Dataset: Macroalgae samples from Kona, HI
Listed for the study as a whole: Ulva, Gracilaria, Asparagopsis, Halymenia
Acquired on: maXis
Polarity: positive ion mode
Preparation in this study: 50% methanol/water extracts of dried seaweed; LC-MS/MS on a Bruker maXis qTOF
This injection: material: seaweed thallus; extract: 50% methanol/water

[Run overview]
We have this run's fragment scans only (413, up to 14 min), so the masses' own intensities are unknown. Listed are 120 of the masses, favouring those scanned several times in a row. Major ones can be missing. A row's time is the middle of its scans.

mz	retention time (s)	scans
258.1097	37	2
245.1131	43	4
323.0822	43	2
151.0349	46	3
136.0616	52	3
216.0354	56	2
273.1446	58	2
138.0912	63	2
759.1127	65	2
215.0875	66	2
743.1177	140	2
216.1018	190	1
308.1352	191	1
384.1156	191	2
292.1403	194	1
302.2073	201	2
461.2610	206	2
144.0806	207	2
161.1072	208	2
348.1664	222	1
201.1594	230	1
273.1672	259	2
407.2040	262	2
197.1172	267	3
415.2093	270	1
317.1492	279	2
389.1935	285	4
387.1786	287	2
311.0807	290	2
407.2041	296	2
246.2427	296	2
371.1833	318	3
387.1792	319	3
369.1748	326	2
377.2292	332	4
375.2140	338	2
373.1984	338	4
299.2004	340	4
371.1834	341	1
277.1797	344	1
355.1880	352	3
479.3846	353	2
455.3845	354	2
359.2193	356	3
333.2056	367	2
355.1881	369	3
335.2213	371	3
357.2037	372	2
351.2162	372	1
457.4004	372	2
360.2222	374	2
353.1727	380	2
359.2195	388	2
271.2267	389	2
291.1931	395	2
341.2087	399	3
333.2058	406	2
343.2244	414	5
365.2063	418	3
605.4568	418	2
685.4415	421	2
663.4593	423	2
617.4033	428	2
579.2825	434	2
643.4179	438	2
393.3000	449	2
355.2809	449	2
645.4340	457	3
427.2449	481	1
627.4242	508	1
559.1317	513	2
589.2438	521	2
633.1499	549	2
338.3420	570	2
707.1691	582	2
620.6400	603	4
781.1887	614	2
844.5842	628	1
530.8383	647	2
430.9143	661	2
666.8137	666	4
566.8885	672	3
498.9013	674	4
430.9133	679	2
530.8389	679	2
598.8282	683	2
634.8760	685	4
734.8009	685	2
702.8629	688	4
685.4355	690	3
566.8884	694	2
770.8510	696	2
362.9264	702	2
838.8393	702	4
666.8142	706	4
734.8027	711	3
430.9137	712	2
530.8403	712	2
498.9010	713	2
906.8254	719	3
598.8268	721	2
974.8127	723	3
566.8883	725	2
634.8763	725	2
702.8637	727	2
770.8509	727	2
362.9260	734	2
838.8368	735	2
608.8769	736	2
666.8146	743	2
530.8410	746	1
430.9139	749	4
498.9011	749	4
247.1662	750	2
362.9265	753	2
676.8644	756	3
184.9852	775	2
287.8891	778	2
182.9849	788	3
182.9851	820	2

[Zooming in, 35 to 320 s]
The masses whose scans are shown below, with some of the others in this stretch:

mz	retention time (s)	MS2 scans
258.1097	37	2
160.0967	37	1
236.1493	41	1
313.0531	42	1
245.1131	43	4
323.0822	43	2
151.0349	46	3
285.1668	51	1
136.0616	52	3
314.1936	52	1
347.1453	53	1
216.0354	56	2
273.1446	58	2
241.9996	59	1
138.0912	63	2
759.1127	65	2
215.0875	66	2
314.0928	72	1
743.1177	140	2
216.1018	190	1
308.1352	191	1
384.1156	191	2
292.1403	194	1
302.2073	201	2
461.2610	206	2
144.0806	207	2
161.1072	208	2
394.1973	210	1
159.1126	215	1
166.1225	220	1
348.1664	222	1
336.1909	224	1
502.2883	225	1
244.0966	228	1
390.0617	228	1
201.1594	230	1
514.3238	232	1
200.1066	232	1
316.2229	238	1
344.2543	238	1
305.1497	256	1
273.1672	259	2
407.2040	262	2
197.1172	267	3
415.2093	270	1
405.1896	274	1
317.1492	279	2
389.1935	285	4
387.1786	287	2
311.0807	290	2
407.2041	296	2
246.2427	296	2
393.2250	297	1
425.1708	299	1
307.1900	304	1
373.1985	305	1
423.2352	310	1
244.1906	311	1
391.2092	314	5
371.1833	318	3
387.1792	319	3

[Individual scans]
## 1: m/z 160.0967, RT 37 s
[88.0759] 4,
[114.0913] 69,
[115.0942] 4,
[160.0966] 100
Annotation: Ion C7H14NO3+, likely [M+H]+ of C7H13NO3; structure open.
Fragment ions:
- 88.0759 = C4H10NO+ (loss of C3H4O2)
- 114.0913 = C6H12NO+ (loss of CH2O2)
- 160.0966 = C7H14NO3+ precursor
Possible structures for C7H13NO3 [M+H]+ (probability):
- Betonicine, C[N+]1(C)CC(O)CC1C(=O)[O-] (0.26)
- 1-ethyl-4-hydroxypyrrolidine-2-carboxylic acid, CCN1CC(O)CC1C(=O)O (0.06)
- 4-hydroxy-1-methylpiperidine-2-carboxylic acid, CN1CCC(O)CC1C(=O)O (0.03)
- none of these (0.65)

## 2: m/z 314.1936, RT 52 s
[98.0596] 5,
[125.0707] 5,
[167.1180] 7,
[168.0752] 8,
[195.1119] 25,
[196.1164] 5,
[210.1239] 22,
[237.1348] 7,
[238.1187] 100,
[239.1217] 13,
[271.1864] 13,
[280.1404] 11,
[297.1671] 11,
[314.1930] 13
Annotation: Ion formula probably C12H24N7O3+.
Fragment ions:
- 98.0596 = C5H8NO+
- 125.0707 = C6H9N2O+ (loss of C6H15N5O2)
- 167.1180 = C9H15N2O+ (loss of C3H9N5O2)
- 195.1119 = C8H13N5O+•
- 210.1239 = C10H16N3O2+ (loss of C2H8N4O)
- 237.1348 = C11H17N4O2+ (loss of CH7N3O)
- 297.1671 = C12H21N6O3+ (loss of NH3)
- 314.1930 = C12H24N7O3+ precursor
Possible structures for C12H23N7O3 [M+H]+ (probability):
- NC(=O)NCCCC1NC(=O)C(CCCN=C(N)N)NC1=O (in silico) (0.18)
- none of these (0.82)

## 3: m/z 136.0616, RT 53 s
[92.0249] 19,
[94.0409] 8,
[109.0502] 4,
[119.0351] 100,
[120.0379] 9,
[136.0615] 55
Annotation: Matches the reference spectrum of Adenine. Formula C5H5N5, ion [M+H]+, structure c1(N)ncnc2[nH]cnc12. Compound class: Organoheterocyclic compounds / Imidazopyrimidines.
Fragment ions:
- 92.0249 = C4H2N3+ (loss of CH4N2)
- 94.0409 = C4H4N3+ (loss of CH2N2)
- 109.0502 = C4H5N4+ (loss of HCN)
- 119.0351 = C5H3N4+ (loss of NH3)
- 136.0615 = C5H6N5+ precursor

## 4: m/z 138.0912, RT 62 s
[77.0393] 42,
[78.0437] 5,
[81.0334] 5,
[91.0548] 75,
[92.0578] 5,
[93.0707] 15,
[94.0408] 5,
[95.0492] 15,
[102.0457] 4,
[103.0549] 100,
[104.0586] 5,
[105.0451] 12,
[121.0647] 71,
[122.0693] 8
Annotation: Level 2: Tyramine | C8H11NO | [M+H]+ | c1cc(CCN)ccc1O A positional isomer or stereoisomer could give the same spectrum. Compound class: Benzenoids > Benzene and substituted derivatives.
Fragment ions:
- 77.0393 = C6H5+ phenyl
- 91.0548 = C7H7+ benzyl/tropylium
- 93.0707 = C7H9+ (loss of CH3NO)
- 95.0492 = C6H7O+ (loss of C2H5N)
- 103.0549 = C8H7+ (loss of H2O + NH3)
- 121.0647 = C8H9O+ (loss of NH3)

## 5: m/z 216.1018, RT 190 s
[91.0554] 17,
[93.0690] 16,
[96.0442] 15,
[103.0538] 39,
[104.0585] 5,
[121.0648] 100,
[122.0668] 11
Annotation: Ion C13H14NO2+, likely [M+H]+ of C13H13NO2; structure open.
Fragment ions:
- 93.0690 = C7H9+ (loss of C6H5NO2)
- 96.0442 = C5H6NO+ (loss of C8H8O)
- 103.0538 = C8H7+ (loss of C5H7NO2)
- 121.0648 = C8H9O+ (loss of C5H5NO)

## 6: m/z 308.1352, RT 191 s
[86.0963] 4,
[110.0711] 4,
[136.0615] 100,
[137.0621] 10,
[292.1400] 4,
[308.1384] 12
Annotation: Ion formula probably C13H18N5O4+. Likely class: Purine nucleosides.
Fragment ions:
- 86.0963 = C5H12N+
- 308.1384 = C13H18N5O4+ precursor

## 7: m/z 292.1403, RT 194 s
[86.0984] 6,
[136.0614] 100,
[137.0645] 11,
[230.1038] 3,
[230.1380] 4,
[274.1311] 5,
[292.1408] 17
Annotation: Tentative formulas, best first: C13H18N5O3+ 0.87. If right, neutral C13H17N5O3, [M+H]+. Low-mass fragments fit 136.0614 C5H6N5+. Commonly read as 136.0614 (protonated adenine), though other structures fit.

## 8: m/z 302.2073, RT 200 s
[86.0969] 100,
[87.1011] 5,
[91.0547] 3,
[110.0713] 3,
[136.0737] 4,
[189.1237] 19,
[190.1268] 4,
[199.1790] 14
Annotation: Ion C14H28N3O4+, likely [M+H]+ of C14H27N3O4; structure open.
Fragment ions:
- 86.0969 = C5H12N+
- 189.1237 = C8H17N2O3+ (loss of C6H11NO)

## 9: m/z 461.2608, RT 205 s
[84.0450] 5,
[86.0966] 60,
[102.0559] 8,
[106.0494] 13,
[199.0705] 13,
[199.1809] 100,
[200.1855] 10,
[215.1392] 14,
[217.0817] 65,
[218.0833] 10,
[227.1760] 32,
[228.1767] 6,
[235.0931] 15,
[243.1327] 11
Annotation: Composition C20H37N4O8+; not identified further. Likely class: Polypeptides.
Fragment ions:
- 84.0450 = C4H6NO+
- 86.0966 = C5H12N+
- 102.0559 = C4H8NO2+
- 106.0494 = C3H8NO3+
- 199.0705 = C8H11N2O4+
- 199.1809 = C11H23N2O+
- 215.1392 = C10H19N2O3+
- 217.0817 = C8H13N2O5+
- 227.1760 = C12H23N2O2+
- 235.0931 = C8H15N2O6+

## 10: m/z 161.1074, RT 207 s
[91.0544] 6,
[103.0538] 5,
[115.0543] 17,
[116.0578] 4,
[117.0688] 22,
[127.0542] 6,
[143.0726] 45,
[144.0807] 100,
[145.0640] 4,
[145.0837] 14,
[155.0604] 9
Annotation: [M+H]+ of C10H12N2, probably Tryptamine, NCCc1c[nH]c2ccccc12. Likely class: Indoles and derivatives.
Fragment ions:
- 91.0544 = C7H7+ (loss of C3H6N2)
- 103.0538 = C8H7+ (loss of C2H6N2)
- 115.0543 = C9H7+ (loss of CH6N2)
- 143.0726 = C10H9N+•
- 144.0807 = C10H10N+ (loss of NH3)
Possible structures for C10H12N2 [M+H]+ (probability):
- Tryptamine, NCCc1c[nH]c2ccccc12 (0.83)
- none of these (0.17)

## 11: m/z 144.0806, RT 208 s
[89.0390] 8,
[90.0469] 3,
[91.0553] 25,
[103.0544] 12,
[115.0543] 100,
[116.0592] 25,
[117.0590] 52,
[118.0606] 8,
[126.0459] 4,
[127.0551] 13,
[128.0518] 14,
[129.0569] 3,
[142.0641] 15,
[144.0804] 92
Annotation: Comes out with scan 10, and together they fit one molecule, C10H12N2, as [M+H]+ there and [M+H-NH3]+ here. So this ion is probably C10H10N+.
Fragment ions:
- 89.0390 = C7H5+ (loss of C3H5N)
- 91.0553 = C7H7+ (loss of C3H3N)
- 103.0544 = C8H7+ (loss of C2H3N)
- 115.0543 = C9H7+ (loss of CH3N)
- 127.0551 = C10H7+ (loss of NH3)
- 144.0804 = C10H10N+ precursor

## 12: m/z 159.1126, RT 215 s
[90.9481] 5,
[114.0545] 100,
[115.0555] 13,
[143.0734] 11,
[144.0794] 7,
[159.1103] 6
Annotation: Ion C7H15N2O2+, likely [M+H]+ of C7H14N2O2; structure open.
Fragment ions:
- 114.0545 = C5H8NO2+ (loss of C2H7N)

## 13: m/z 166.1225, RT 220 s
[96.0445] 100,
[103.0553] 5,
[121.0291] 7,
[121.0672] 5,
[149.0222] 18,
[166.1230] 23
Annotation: Composition C10H16NO+; not identified further.
Fragment ions:
- 96.0445 = C5H6NO+ (loss of C5H10)
- 103.0553 = C8H7+
- 166.1230 = C10H16NO+ precursor

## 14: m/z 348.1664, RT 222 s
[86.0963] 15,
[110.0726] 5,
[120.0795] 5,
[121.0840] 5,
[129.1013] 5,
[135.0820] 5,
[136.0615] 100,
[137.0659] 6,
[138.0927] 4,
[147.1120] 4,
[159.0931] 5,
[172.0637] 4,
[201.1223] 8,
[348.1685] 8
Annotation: Tentative formulas, best first: C16H22N5O4+ 0.26. Low-mass fragments fit 136.0615 C5H6N5+, 86.0963 C5H12N+. Commonly read as 136.0615 (protonated adenine), though other structures fit.

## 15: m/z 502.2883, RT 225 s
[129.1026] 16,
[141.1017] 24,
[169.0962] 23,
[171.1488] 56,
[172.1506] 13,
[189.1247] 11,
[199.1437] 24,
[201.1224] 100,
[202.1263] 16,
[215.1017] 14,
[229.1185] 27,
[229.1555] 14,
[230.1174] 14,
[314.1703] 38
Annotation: Low-mass fragments fit 129.1026 C6H13N2O+.

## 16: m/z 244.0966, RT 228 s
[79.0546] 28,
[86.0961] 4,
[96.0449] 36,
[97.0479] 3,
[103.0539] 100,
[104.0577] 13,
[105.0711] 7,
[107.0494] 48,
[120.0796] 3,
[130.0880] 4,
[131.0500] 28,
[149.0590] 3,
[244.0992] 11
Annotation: Composition C14H14NO3+; not identified further.
Fragment ions:
- 79.0546 = C6H7+ (loss of C8H7NO3)
- 96.0449 = C5H6NO+ (loss of C9H8O2)
- 103.0539 = C8H7+ (loss of C6H7NO3)
- 107.0494 = C7H7O+ (loss of C7H7NO2)
- 131.0500 = C9H7O+ (loss of C5H7NO2)
- 244.0992 = C14H14NO3+ precursor

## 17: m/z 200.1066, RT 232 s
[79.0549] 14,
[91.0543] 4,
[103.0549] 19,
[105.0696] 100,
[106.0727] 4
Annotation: Composition C13H14NO+; not identified further.
Fragment ions:
- 79.0549 = C6H7+ (loss of C7H7NO)
- 91.0543 = C7H7+ (loss of C6H7NO)
- 103.0549 = C8H7+ (loss of C5H7NO)
- 105.0696 = C8H9+ (loss of C5H5NO)

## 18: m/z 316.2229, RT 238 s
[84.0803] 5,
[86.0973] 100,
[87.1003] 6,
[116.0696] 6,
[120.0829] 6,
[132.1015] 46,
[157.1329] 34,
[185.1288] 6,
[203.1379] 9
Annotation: Ion C15H30N3O4+, likely [M+H]+ of C15H29N3O4; structure open.
Fragment ions:
- 84.0803 = C5H10N+
- 86.0973 = C5H12N+
- 132.1015 = C6H14NO2+ (loss of C9H16N2O2)
- 157.1329 = C8H17N2O+ (loss of C7H13NO3)
- 185.1288 = C9H17N2O2+ (loss of C6H13NO2)
Possible structures for C15H29N3O4 [M+H]+ (probability):
- Leu-Ala-Leu, CC(C)CC(N)C(=O)NC(C)C(=O)NC(CC(C)C)C(=O)O (0.13)
- none of these (0.87)

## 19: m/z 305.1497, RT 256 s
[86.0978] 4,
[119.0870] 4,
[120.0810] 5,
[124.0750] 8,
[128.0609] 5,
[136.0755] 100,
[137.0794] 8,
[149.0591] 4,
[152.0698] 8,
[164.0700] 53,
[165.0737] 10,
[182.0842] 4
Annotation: Composition C16H21N2O4+; not identified further. Likely class: Pyridines and derivatives.
Fragment ions:
- 120.0810 = C8H10N+ (loss of C8H11NO4)
- 124.0750 = C7H10NO+ (loss of C9H11NO3)
- 136.0755 = C8H10NO+ (loss of C8H11NO3)
- 152.0698 = C8H10NO2+ (loss of C8H11NO2)
- 164.0700 = C9H10NO2+ (loss of C7H11NO2)

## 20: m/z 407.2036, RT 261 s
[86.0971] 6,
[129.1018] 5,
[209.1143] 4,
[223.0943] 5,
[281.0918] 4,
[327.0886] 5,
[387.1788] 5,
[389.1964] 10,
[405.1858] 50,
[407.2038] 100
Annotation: Tentative formulas, best first: C17H31N2O9+ 0.11. Low-mass fragments fit 86.0971 C5H12N+.

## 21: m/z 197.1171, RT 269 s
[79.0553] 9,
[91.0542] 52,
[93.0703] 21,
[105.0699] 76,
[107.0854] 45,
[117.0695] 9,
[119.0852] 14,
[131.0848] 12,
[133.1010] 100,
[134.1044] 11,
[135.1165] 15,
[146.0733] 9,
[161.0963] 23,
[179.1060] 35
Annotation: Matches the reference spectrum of Loliolide. Formula C11H16O3, ion [M+H]+, structure C1C(O)CC(C)(C)C2=CC(=O)OC12C. Belongs to Organoheterocyclic compounds / Benzofurans.
Fragment ions:
- 91.0542 = C7H7+ (loss of C4H10O3)
- 93.0703 = C7H9+ (loss of C4H8O3)
- 105.0699 = C8H9+ (loss of C3H8O3)
- 107.0854 = C8H11+ (loss of C3H6O3)
- 117.0695 = C9H9+
- 119.0852 = C9H11+ (loss of C2H6O3)
- 131.0848 = C10H11+
- 133.1010 = C10H13+ (loss of CH2O2 + H2O)
- 135.1165 = C10H15+ (loss of CH2O3)
- 161.0963 = C11H13O+ (loss of 2 H2O)
- 179.1060 = C11H15O2+ (loss of H2O)

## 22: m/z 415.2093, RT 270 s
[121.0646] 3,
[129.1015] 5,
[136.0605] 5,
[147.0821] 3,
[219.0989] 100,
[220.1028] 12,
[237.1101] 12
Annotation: Comes out with scan 21, and the two masses fit one molecule, C11H16O3, as [M+H]+ there and [2M+Na]+ here. The ion is then C22H32NaO6+.
Fragment ions:
- 219.0989 = C11H16NaO3+ (loss of C11H16O3)
- 237.1101 = C11H18NaO4+ (loss of C11H14O2)

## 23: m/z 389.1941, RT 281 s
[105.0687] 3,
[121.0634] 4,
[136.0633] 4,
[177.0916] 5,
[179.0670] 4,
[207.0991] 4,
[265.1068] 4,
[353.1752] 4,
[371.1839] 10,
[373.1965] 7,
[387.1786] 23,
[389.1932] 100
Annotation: Ion formula probably C20H30NaO6+. A better scan would help confirm this.

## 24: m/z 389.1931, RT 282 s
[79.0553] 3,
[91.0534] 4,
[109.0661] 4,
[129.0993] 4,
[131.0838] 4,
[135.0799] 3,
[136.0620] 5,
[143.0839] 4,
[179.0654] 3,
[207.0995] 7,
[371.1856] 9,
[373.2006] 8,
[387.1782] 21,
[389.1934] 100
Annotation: Composition C20H30NaO6+; not identified further.

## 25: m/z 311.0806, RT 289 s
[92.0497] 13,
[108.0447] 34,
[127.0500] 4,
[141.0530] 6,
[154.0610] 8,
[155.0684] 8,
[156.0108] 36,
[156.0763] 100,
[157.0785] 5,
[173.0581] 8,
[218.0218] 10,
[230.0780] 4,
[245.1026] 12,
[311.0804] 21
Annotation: [M+H]+ of C12H14N4O4S, probably Sulfadimethoxine, COc1cc(NS(=O)(=O)c2ccc(N)cc2)nc(OC)n1.
Fragment ions:
- 92.0497 = C6H6N+
- 108.0447 = C6H6NO+
- 127.0500 = C5H7N2O2+ (loss of C7H8N2O2S)
- 154.0610 = C6H8N3O2+ (loss of C6H7NO2S)
- 156.0108 = C6H6NO2S+ (loss of C6H9N3O2)
- 156.0763 = C6H10N3O2+ (loss of C6H5NO2S)
- 245.1026 = C12H13N4O2+ (loss of H2O2S)
- 311.0804 = C12H15N4O4S+ precursor
Possible structures for C12H14N4O4S [M+H]+ (probability):
- Sulfadimethoxine, COc1cc(NS(=O)(=O)c2ccc(N)cc2)nc(OC)n1 (0.79)
- sulphamoprine, COc1cc(OC)nc(NS(=O)(=O)c2ccc(N)cc2)n1 (0.09)
- Sulfadoxine, COc1ncnc(NS(=O)(=O)c2ccc(N)cc2)c1OC (0.05)
- none of these (0.07)

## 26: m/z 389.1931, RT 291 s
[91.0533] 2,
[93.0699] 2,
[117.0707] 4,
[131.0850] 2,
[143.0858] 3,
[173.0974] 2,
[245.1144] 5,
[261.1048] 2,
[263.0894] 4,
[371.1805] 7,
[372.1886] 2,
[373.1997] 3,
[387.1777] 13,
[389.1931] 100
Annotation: Composition C20H30NaO6+; not identified further.

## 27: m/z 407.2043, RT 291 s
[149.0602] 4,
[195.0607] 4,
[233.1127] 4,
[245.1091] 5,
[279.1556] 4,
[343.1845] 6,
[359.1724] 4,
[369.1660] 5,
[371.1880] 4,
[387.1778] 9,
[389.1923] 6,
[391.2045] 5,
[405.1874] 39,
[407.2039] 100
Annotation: Ion formula probably C20H32NaO7+. A better scan would help confirm this.

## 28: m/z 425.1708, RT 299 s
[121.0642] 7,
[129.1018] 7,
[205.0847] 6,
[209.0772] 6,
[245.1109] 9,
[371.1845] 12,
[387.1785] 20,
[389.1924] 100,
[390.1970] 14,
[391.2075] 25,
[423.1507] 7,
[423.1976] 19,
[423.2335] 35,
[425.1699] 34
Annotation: Ion C20H31ClNaO6+, likely [M+Na]+ of C20H31ClO6; structure open.

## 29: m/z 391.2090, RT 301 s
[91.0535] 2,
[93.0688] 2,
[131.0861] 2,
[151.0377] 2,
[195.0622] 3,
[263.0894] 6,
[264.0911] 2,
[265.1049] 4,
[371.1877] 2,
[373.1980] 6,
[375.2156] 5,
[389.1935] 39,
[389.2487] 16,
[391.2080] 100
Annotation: Ion C20H32NaO6+, likely [M+Na]+ of C20H32O6; structure open.

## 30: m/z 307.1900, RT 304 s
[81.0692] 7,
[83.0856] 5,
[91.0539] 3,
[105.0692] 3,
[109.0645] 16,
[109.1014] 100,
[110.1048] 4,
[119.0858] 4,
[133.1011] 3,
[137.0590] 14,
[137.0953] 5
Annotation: Composition C18H27O4+; not identified further.
Fragment ions:
- 81.0692 = C6H9+
- 83.0856 = C6H11+
- 109.0645 = C7H9O+ (loss of C11H18O3)
- 109.1014 = C8H13+ (loss of C10H14O4)
- 119.0858 = C9H11+ (loss of C9H16O4)
- 137.0590 = C8H9O2+ (loss of C10H18O2)
- 137.0953 = C9H13O+ (loss of C9H14O3)

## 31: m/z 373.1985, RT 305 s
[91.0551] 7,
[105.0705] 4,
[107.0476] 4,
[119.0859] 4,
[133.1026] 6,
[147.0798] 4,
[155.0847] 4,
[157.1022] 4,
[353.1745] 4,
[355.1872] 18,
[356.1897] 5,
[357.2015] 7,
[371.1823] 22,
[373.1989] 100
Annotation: Composition C20H30NaO5+; not identified further.

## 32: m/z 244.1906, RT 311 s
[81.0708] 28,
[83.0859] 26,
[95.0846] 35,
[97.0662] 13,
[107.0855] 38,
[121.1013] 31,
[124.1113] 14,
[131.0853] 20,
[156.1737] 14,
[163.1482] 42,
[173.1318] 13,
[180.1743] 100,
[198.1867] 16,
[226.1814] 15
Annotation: Ion C13H26NO3+, likely [M+H]+ of C13H25NO3; structure open. Likely class: Fatty Acyls.
Fragment ions:
- 81.0708 = C6H9+ (loss of C7H17NO3)
- 83.0859 = C6H11+ (loss of C7H15NO3)
- 95.0846 = C7H11+ (loss of C6H15NO3)
- 107.0855 = C8H11+
- 121.1013 = C9H13+
- 124.1113 = C8H14N+ (loss of C5H12O3)
- 131.0853 = C10H11+
- 163.1482 = C12H19+
- 173.1318 = C13H17+
- 180.1743 = C12H22N+ (loss of CH2O2 + H2O)
Possible structures for C13H25NO3 [M+H]+ (probability):
- 13-amino-13-oxotridecanoic acid, NC(=O)CCCCCCCCCCCC(=O)O (in silico) (0.14)
- none of these (0.86)

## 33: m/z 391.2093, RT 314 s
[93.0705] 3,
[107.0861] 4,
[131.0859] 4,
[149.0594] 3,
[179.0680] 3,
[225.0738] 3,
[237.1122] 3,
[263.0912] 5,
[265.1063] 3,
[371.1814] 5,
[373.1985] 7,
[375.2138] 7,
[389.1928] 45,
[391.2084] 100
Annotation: Ion C20H32NaO6+, likely [M+Na]+ of C20H32O6; structure open.

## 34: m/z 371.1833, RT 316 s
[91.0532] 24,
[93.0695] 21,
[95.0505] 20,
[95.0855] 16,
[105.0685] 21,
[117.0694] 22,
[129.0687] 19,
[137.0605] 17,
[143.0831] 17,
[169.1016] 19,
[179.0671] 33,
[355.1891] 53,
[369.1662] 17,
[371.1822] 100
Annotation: Ion C20H28NaO5+, likely [M+Na]+ of C20H28O5; structure open.
Fragment ions:
- 93.0695 = C7H9+
- 95.0855 = C7H11+
- 117.0694 = C9H9+
- 137.0605 = C8H9O2+
- 169.1016 = C13H13+
- 179.0671 = C8H12NaO3+ (loss of C12H16O2)
- 371.1822 = C20H28NaO5+ precursor

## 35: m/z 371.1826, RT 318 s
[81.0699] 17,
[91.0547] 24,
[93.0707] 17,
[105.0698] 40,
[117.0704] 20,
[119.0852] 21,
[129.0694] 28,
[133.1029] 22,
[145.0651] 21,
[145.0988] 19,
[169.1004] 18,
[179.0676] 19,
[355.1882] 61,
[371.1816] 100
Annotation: Ion formula probably C20H28NaO5+.
Fragment ions:
- 81.0699 = C6H9+
- 91.0547 = C7H7+
- 93.0707 = C7H9+
- 105.0698 = C8H9+
- 117.0704 = C9H9+
- 119.0852 = C9H11+
- 129.0694 = C10H9+
- 145.0651 = C10H9O+
- 169.1004 = C13H13+
- 179.0676 = C8H12NaO3+ (loss of C12H16O2)
- 371.1816 = C20H28NaO5+ precursor

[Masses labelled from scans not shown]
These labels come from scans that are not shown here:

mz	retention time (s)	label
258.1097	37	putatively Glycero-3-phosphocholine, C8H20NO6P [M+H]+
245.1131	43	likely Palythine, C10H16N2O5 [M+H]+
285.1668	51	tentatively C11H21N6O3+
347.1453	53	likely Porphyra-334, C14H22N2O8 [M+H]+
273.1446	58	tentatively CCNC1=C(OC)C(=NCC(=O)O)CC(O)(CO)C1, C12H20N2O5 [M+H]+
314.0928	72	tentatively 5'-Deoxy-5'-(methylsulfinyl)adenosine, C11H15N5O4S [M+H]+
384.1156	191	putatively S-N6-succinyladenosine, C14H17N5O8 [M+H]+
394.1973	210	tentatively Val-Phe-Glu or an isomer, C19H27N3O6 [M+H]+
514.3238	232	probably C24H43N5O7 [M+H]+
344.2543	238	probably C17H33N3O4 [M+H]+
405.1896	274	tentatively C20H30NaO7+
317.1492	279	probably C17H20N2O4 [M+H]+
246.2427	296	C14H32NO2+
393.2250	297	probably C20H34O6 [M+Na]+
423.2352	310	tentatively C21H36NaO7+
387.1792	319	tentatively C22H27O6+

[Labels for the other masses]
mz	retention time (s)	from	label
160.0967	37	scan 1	probably C7H13NO3 [M+H]+
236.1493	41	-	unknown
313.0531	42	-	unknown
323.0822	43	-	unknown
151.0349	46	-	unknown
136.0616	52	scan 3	putatively Adenine, C5H5N5 [M+H]+
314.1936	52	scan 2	tentatively C12H24N7O3+
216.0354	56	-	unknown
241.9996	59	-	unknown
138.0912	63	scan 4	putatively Tyramine, C8H11NO [M+H]+
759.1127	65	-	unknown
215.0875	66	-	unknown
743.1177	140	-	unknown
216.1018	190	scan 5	probably C13H13NO2 [M+H]+
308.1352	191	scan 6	tentatively C13H18N5O4+
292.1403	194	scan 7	unknown
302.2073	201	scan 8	probably C14H27N3O4 [M+H]+
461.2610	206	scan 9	C20H37N4O8+
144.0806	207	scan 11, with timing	probably [M+H-NH3]+ of the molecule that gives 161.1072 (likely Tryptamine)
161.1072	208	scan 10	likely Tryptamine, C10H12N2 [M+H]+
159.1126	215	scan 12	probably C7H14N2O2 [M+H]+
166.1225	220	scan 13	C10H16NO+
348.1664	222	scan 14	unknown
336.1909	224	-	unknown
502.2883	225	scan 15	unknown
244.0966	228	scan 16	C14H14NO3+
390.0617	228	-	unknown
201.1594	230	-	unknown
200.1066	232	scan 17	C13H14NO+
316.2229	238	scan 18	probably C15H29N3O4 [M+H]+
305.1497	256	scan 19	C16H21N2O4+
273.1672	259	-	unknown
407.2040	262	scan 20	unknown
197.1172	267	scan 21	putatively Loliolide, C11H16O3 [M+H]+
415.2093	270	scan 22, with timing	probably [2M+Na]+ of the molecule that gives 197.1172 (putatively Loliolide)
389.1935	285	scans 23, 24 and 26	tentatively C20H30NaO6+
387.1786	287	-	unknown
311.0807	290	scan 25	likely Sulfadimethoxine, C12H14N4O4S [M+H]+, often an added standard
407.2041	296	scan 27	tentatively C20H32NaO7+
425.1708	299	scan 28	probably C20H31ClO6 [M+Na]+
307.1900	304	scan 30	C18H27O4+
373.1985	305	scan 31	probably C20H30NaO5+
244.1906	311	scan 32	probably C13H25NO3 [M+H]+
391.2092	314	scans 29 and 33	probably C20H32O6 [M+Na]+
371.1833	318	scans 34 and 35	probably C20H28O5 [M+Na]+

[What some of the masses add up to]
- At 208 s, 2 masses probably come from one molecule, likely Tryptamine (C10H12N2): 161.1072 [M+H]+ and 144.0806 [M+H-NH3]+.
- At 267 s, 2 masses probably come from one molecule, putatively Loliolide (C11H16O3): 197.1172 [M+H]+ and 415.2093 [2M+Na]+.